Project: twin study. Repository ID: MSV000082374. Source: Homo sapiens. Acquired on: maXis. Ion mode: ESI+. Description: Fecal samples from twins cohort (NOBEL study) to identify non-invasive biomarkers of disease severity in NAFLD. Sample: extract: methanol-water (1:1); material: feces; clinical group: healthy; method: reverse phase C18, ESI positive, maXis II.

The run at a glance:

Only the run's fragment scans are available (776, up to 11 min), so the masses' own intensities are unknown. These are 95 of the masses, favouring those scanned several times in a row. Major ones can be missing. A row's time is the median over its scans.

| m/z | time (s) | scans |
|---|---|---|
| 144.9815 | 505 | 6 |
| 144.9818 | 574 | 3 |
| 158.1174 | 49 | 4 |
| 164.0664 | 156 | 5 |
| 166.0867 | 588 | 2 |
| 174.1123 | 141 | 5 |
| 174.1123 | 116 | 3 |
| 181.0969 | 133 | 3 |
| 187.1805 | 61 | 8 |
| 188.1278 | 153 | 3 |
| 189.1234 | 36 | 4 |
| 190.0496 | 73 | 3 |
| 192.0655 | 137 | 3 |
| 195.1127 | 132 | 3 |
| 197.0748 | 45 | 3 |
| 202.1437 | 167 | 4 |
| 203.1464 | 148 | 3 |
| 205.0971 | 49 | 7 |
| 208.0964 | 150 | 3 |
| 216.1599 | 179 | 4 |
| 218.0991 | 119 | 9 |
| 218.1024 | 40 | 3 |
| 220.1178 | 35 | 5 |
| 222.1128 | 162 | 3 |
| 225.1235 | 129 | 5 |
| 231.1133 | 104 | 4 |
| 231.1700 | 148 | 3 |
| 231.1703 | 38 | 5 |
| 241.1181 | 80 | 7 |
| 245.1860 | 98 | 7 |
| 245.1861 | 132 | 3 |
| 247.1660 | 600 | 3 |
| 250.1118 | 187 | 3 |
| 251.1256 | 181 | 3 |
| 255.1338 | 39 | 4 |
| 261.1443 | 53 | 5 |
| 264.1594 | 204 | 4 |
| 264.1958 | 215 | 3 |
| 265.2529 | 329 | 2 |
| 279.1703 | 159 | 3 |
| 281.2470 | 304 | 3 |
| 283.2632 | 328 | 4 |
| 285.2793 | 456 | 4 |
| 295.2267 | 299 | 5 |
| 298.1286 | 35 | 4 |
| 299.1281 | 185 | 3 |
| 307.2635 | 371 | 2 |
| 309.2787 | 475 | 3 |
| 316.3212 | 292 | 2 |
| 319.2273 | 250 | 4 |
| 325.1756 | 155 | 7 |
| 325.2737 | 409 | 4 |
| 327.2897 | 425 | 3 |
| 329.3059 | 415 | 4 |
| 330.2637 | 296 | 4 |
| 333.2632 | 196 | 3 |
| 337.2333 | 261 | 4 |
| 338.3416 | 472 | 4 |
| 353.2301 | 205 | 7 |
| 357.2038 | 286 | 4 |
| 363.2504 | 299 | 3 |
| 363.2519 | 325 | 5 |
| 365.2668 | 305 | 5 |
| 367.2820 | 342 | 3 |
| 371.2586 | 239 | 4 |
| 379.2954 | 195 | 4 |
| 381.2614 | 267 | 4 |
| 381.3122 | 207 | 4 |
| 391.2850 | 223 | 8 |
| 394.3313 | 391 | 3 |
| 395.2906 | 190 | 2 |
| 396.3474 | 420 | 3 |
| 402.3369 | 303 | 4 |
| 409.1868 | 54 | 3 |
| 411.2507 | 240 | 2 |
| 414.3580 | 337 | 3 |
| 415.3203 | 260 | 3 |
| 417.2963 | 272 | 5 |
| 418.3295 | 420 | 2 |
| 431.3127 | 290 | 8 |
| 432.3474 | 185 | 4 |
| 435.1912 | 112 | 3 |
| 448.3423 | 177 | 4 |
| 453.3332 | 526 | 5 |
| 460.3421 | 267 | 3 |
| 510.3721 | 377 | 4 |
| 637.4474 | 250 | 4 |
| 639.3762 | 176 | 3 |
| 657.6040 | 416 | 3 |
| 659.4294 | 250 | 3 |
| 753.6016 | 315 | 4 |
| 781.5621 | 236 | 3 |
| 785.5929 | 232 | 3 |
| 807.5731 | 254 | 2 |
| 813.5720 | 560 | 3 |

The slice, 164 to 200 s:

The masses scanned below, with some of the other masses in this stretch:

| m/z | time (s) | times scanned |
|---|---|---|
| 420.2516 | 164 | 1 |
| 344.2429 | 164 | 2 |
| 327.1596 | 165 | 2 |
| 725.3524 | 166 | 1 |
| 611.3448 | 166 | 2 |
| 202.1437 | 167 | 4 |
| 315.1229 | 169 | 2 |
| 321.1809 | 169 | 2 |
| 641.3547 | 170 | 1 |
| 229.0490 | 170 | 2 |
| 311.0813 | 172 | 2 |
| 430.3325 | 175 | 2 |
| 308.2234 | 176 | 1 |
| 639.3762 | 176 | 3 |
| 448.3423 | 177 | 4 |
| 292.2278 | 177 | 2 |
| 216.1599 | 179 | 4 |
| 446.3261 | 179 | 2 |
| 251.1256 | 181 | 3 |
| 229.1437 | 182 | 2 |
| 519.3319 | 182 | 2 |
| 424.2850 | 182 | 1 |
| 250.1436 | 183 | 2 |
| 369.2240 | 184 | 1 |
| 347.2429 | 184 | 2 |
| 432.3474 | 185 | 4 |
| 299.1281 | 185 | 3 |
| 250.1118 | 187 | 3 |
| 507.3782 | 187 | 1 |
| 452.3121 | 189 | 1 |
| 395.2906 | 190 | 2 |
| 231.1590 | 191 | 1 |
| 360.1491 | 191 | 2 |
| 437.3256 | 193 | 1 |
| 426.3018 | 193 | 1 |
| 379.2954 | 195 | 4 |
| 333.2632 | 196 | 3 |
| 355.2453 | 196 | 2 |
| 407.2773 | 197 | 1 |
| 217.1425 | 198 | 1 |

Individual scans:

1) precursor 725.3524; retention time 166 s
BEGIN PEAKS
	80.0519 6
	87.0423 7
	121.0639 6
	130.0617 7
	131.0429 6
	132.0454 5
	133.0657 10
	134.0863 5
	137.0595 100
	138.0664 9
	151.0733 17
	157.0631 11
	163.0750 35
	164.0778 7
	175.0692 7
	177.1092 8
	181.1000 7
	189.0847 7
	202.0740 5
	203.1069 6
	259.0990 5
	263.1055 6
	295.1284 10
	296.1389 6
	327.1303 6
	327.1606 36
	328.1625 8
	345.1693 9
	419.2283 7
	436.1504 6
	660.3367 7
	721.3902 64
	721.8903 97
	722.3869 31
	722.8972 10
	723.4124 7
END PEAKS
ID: Composition C40H53O12+; not identified further. Much of the strong signal is not assigned to this ion.

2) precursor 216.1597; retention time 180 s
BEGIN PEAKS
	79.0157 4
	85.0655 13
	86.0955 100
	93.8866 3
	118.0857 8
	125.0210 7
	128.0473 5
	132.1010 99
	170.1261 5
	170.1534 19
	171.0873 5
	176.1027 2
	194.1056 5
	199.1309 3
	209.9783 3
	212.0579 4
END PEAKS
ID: Likely formula C11H21NO3 ([M+H]+, ion C11H22NO3+).
Possible structures for C11H21NO3 [M+H]+ (probability): 0.05 4-methyl-2-(3-methylbutanoylamino)pentanoic acid, CC(C)CC(=O)NC(CC(C)C)C(=O)O (in silico); 0.05 4-methyl-2-(2-methylbutanoylamino)pentanoic acid, CCC(C)C(=O)NC(CC(C)C)C(=O)O; 0.90 not listed
Peak assignments: 85.0655 = C5H9O+; 86.0955 = C5H12N+; 118.0857 = C5H12NO2+; 132.1010 = C6H14NO2+; 170.1534 = C10H20NO+

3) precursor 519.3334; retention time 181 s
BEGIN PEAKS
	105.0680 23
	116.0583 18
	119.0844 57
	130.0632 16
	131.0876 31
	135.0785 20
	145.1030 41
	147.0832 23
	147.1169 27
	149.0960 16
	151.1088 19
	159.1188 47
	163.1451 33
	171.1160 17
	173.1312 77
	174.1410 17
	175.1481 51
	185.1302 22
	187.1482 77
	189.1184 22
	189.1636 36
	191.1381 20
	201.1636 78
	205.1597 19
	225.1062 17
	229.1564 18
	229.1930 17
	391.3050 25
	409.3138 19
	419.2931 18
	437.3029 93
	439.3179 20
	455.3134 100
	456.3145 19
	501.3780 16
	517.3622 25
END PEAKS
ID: Composition C30H47O7+; not identified further.
Possible structures for C30H46O7 [M+H]+ (probability): 0.07 Corosin, CC1CCC2(C(=O)O)CCC3(C)C(=CCC4C5(C)CC(O)C(O)C(C)(C(=O)O)C5CCC43C)C2C1(C)O; 0.04 Presenegenin, CC1(C)CCC2(C(=O)O)CCC3(CO)C(=CCC4C5(C)CC(O)C(O)C(C)(C(=O)O)C5CCC43C)C2C1; 0.89 not listed
Peak assignments: 119.0844 = C9H11+; 147.1169 = C11H15+; 149.0960 = C10H13O+; 171.1160 = C13H15+; 173.1312 = C13H17+; 174.1410 = C13H18+•; 175.1481 = C13H19+; 187.1482 = C14H19+; 189.1636 = C14H21+; 201.1636 = C15H21+; 229.1564 = C16H21O+; 229.1930 = C17H25+; 419.2931 = C29H39O2+; 437.3029 = C29H41O3+; 439.3179 = C29H43O3+; 455.3134 = C29H43O4+

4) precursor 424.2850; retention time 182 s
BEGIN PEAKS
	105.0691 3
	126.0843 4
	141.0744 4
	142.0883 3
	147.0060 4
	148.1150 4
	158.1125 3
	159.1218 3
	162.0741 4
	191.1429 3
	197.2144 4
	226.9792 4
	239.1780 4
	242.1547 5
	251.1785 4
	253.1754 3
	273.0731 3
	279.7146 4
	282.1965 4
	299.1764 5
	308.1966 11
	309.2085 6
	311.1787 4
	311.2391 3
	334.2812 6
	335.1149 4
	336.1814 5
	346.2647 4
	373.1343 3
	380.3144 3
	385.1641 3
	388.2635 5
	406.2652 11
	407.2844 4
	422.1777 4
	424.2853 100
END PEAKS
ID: Best ion formula, uncertain: C27H38NO3+. This scan alone may not settle the call.

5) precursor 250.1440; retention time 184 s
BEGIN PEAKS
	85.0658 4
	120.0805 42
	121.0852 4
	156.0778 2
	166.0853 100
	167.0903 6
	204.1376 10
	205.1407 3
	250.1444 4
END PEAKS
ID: Composition C14H20NO3+; not identified further.
Peak assignments: 120.0805 = C8H10N+; 166.0853 = C9H12NO2+; 204.1376 = C13H18NO+; 250.1444 = C14H20NO3+ precursor

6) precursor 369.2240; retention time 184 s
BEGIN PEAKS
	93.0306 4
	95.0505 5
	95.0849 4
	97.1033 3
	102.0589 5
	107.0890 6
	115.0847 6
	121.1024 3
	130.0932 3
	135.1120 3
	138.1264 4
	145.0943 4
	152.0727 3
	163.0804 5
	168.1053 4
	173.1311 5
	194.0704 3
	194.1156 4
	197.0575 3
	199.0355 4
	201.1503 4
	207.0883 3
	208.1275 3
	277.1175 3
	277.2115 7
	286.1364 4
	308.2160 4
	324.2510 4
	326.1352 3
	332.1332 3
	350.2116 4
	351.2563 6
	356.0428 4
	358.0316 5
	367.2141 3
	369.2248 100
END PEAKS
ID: Composition C18H34NaO6+; not identified further. This ion alone may not settle the call.

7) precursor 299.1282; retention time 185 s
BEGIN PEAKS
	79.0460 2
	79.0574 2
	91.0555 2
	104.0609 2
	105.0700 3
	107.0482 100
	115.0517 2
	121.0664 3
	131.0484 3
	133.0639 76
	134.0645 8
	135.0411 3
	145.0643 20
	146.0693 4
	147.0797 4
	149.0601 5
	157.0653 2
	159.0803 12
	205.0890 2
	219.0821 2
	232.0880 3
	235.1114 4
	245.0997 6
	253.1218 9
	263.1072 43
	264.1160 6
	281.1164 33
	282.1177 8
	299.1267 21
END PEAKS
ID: C18H18O4, seen as [M+H]+. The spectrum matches Enterolactone, O=C1OCC(Cc2cccc(O)c2)C1Cc1cccc(O)c1 (MSI level 2).
Peak assignments: 105.0700 = C8H9+; 107.0482 = C7H7O+ (*Cc1cccc(O)c1); 131.0484 = C9H7O+; 133.0639 = C9H9O+; 145.0643 = C10H9O+; 147.0797 = C10H11O+; 149.0601 = C9H9O2+; 159.0803 = C11H11O+; 235.1114 = C17H15O+; 253.1218 = C17H17O2+; 263.1072 = C18H15O2+; 281.1164 = C18H17O3+; 299.1267 = C18H19O4+ precursor

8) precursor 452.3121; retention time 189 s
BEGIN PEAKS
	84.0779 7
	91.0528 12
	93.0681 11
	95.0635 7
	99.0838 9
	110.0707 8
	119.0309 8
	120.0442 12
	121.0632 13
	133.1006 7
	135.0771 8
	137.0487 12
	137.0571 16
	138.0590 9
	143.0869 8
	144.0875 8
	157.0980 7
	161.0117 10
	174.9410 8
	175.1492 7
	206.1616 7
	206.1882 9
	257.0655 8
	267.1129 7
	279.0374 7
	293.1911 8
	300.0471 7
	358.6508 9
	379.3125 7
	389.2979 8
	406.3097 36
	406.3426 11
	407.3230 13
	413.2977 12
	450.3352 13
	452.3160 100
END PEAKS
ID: Small ions: 133.1006 C10H13+.

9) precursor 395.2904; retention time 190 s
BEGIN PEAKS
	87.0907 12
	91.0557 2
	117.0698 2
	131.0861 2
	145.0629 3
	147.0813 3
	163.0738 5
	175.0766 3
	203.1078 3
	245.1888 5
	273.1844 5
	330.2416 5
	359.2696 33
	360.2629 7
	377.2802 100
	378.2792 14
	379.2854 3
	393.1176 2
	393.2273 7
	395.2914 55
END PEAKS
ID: Best ion formula, uncertain: C22H39N2O4+. This scan alone may not settle the call.
Peak assignments: 87.0907 = C4H11N2+; 163.0738 = C10H11O2+; 245.1888 = C17H25O+; 330.2416 = C21H32NO2+; 359.2696 = C22H35N2O2+; 377.2802 = C22H37N2O3+; 395.2914 = C22H39N2O4+ precursor

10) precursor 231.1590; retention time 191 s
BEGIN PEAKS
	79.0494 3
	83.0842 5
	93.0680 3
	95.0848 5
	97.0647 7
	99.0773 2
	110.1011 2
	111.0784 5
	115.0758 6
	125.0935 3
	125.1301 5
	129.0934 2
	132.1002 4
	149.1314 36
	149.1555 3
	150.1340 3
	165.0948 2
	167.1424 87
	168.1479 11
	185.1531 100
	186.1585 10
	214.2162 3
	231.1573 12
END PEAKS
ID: Likely formula C12H22O4 ([M+H]+, ion C12H23O4+).
Peak assignments: 83.0842 = C6H11+; 95.0848 = C7H11+; 97.0647 = C6H9O+; 115.0758 = C6H11O2+; 149.1314 = C11H17+; 167.1424 = C11H19O+; 185.1531 = C11H21O2+; 231.1573 = C12H23O4+ precursor

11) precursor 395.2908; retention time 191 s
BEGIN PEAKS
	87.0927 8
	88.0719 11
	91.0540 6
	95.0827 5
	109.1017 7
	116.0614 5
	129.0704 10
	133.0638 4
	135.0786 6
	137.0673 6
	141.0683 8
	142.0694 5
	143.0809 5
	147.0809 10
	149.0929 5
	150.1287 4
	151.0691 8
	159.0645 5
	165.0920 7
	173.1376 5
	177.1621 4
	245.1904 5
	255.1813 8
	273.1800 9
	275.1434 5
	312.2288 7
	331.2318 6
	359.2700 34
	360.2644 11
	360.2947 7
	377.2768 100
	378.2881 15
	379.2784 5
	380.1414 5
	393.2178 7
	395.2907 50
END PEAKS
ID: Likely formula C22H38N2O4 ([M+H]+, ion C22H39N2O4+).
Peak assignments: 91.0540 = C7H7+; 109.1017 = C8H13+; 129.0704 = C10H9+; 133.0638 = C9H9O+; 141.0683 = C11H9+; 143.0809 = C6H11N2O2+; 147.0809 = C10H11O+; 159.0645 = C7H11O4+; 177.1621 = C13H21+; 245.1904 = C17H25O+; 273.1800 = C13H25N2O4+; 359.2700 = C22H35N2O2+; 377.2768 = C22H37N2O3+; 378.2881 = C22H38N2O3+•; 395.2907 = C22H39N2O4+ precursor

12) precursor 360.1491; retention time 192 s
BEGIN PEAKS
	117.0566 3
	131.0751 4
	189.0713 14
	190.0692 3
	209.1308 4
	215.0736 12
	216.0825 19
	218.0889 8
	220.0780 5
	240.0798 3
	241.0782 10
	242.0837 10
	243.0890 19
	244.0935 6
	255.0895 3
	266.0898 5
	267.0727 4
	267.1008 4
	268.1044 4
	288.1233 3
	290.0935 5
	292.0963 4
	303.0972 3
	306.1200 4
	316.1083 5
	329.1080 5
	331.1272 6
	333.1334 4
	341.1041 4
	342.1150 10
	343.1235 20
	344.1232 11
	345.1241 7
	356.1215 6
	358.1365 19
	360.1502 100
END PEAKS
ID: Best ion formula, uncertain: C25H18N3+.

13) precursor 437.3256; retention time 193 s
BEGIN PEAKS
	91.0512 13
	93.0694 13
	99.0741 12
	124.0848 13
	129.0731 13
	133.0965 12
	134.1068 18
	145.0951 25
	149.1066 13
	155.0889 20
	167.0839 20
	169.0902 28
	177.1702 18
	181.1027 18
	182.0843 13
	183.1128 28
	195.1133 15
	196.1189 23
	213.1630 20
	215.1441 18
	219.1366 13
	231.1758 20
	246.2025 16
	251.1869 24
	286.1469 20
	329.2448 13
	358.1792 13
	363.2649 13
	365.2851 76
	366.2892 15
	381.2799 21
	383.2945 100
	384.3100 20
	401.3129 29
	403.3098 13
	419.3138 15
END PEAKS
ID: Best ion formula, uncertain: C26H45O5+. Much of the strong signal is not assigned to this ion.

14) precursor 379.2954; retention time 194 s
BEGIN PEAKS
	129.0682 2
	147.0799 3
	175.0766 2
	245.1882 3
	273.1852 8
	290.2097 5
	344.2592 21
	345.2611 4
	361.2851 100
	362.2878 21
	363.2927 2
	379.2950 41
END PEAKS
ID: Likely formula C22H38N2O3 ([M+H]+, ion C22H39N2O3+).
Peak assignments: 290.2097 = C18H28NO2+; 344.2592 = C22H34NO2+; 361.2851 = C22H37N2O2+; 379.2950 = C22H39N2O3+ precursor

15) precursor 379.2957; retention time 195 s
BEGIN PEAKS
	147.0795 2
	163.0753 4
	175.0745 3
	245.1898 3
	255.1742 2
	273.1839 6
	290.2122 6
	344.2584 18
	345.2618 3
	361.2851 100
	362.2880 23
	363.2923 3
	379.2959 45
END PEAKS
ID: Likely formula C22H38N2O3 ([M+H]+, ion C22H39N2O3+).
Peak assignments: 290.2122 = C18H28NO2+; 344.2584 = C22H34NO2+; 361.2851 = C22H37N2O2+; 379.2959 = C22H39N2O3+ precursor

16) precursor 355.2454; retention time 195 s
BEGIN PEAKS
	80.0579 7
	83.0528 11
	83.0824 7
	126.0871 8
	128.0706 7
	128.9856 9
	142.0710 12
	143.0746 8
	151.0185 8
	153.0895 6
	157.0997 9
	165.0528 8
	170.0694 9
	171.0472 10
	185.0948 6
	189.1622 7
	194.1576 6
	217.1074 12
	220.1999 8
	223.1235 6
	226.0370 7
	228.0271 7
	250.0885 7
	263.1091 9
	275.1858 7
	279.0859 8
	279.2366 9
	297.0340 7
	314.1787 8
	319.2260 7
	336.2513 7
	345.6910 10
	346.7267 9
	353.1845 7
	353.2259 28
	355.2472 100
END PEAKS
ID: Best ion formula, uncertain: C18H36NaO5+. This ion alone may not settle the call.

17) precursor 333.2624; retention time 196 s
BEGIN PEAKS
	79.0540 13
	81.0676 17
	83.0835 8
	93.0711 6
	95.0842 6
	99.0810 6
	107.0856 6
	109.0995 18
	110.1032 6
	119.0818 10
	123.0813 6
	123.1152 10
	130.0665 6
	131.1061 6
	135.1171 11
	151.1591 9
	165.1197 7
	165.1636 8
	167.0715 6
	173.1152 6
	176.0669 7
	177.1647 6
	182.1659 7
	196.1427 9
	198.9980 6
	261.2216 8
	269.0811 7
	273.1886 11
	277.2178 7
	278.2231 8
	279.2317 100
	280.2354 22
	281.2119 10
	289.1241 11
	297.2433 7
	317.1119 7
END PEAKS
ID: Likely formula C18H36O5 ([M+H]+, ion C18H37O5+). Likely class: Fatty Acyls.
Peak assignments: 79.0540 = C6H7+; 95.0842 = C7H11+; 99.0810 = C6H11O+; 107.0856 = C8H11+; 123.1152 = C9H15+; 131.1061 = C7H15O2+; 135.1171 = C10H15+; 165.1636 = C12H21+; 261.2216 = C18H29O+; 279.2317 = C18H31O2+; 281.2119 = C17H29O3+; 297.2433 = C18H33O3+

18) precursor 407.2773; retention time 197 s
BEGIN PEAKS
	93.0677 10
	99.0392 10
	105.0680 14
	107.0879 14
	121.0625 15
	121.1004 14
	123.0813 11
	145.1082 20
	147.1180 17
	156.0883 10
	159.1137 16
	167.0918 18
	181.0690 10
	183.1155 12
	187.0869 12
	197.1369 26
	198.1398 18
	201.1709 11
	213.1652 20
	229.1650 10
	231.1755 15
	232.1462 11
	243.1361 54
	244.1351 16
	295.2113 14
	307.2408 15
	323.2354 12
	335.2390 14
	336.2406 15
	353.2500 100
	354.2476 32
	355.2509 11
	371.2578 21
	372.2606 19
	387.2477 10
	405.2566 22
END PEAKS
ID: Composition C24H39O5+; not identified further. This scan alone may not settle the call. Much of the strong signal is not assigned to this ion.

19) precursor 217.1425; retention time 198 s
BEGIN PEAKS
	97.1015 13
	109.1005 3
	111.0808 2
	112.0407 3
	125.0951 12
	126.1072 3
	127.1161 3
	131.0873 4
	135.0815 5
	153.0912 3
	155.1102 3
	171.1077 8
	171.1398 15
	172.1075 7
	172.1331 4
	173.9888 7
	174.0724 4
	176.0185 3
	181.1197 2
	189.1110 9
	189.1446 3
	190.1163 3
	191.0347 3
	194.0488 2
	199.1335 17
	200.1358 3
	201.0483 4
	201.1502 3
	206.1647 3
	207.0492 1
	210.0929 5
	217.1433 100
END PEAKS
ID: Likely formula C11H20O4 ([M+H]+, ion C11H21O4+).

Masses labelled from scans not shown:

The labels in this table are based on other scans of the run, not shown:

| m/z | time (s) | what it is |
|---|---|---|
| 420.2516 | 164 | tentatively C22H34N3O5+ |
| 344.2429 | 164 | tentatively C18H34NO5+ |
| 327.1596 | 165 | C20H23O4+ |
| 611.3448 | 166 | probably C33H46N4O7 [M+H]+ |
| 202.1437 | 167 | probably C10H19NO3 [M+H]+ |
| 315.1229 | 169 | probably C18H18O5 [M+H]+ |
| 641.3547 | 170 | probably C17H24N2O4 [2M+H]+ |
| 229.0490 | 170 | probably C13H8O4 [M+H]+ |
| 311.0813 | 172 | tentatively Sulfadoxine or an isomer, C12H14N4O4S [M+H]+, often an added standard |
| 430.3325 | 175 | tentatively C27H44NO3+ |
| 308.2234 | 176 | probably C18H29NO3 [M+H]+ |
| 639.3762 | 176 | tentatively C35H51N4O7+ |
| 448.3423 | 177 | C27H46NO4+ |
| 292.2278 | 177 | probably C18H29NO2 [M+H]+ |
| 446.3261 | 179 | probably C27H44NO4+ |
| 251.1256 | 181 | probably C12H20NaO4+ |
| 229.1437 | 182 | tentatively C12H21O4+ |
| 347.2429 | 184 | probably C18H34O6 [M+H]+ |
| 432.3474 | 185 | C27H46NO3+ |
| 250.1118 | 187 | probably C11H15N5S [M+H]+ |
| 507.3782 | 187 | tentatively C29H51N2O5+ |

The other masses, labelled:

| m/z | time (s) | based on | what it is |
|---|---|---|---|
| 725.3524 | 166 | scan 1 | probably C40H53O12+ (the spectrum may be mixed) |
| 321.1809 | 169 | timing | probably [M+H]+ of the molecule that gives 641.3547 (C17H24N2O4) |
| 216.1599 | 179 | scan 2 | probably C11H21NO3 [M+H]+ |
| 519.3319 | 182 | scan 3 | C30H47O7+ |
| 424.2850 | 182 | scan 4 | tentatively C27H38NO3+ |
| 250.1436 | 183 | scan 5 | C14H20NO3+ |
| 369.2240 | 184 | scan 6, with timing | probably [M+Na]+ of the molecule that gives 347.2429 (C18H34O6) |
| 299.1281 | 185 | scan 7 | putatively Enterolactone, C18H18O4 [M+H]+ |
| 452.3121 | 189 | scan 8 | no label |
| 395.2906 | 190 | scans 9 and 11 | probably C22H38N2O4 [M+H]+ |
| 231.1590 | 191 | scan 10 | probably C12H22O4 [M+H]+ |
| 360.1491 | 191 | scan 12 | tentatively C25H18N3+ |
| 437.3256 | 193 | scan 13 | tentatively C26H45O5+ (the spectrum may be mixed) |
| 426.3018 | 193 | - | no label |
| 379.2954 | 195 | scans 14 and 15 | probably C22H38N2O3 [M+H]+ |
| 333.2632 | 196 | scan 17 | probably C18H36O5 [M+H]+ |
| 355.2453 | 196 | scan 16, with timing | probably [M+Na]+ of the molecule that gives 333.2632 (C18H36O5) |
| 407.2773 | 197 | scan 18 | probably C24H39O5+ (the spectrum may be mixed) |
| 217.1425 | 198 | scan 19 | probably C11H20O4 [M+H]+ |

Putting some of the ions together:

- At 170 s, 2 masses probably come from one molecule, C17H24N2O4: 641.3547 [2M+H]+ and 321.1809 [M+H]+.
- At 184 s, 2 masses probably come from one molecule, C18H34O6: 347.2429 [M+H]+ and 369.2240 [M+Na]+.
- At 196 s, 2 masses probably come from one molecule, C18H36O5: 333.2632 [M+H]+ and 355.2453 [M+Na]+.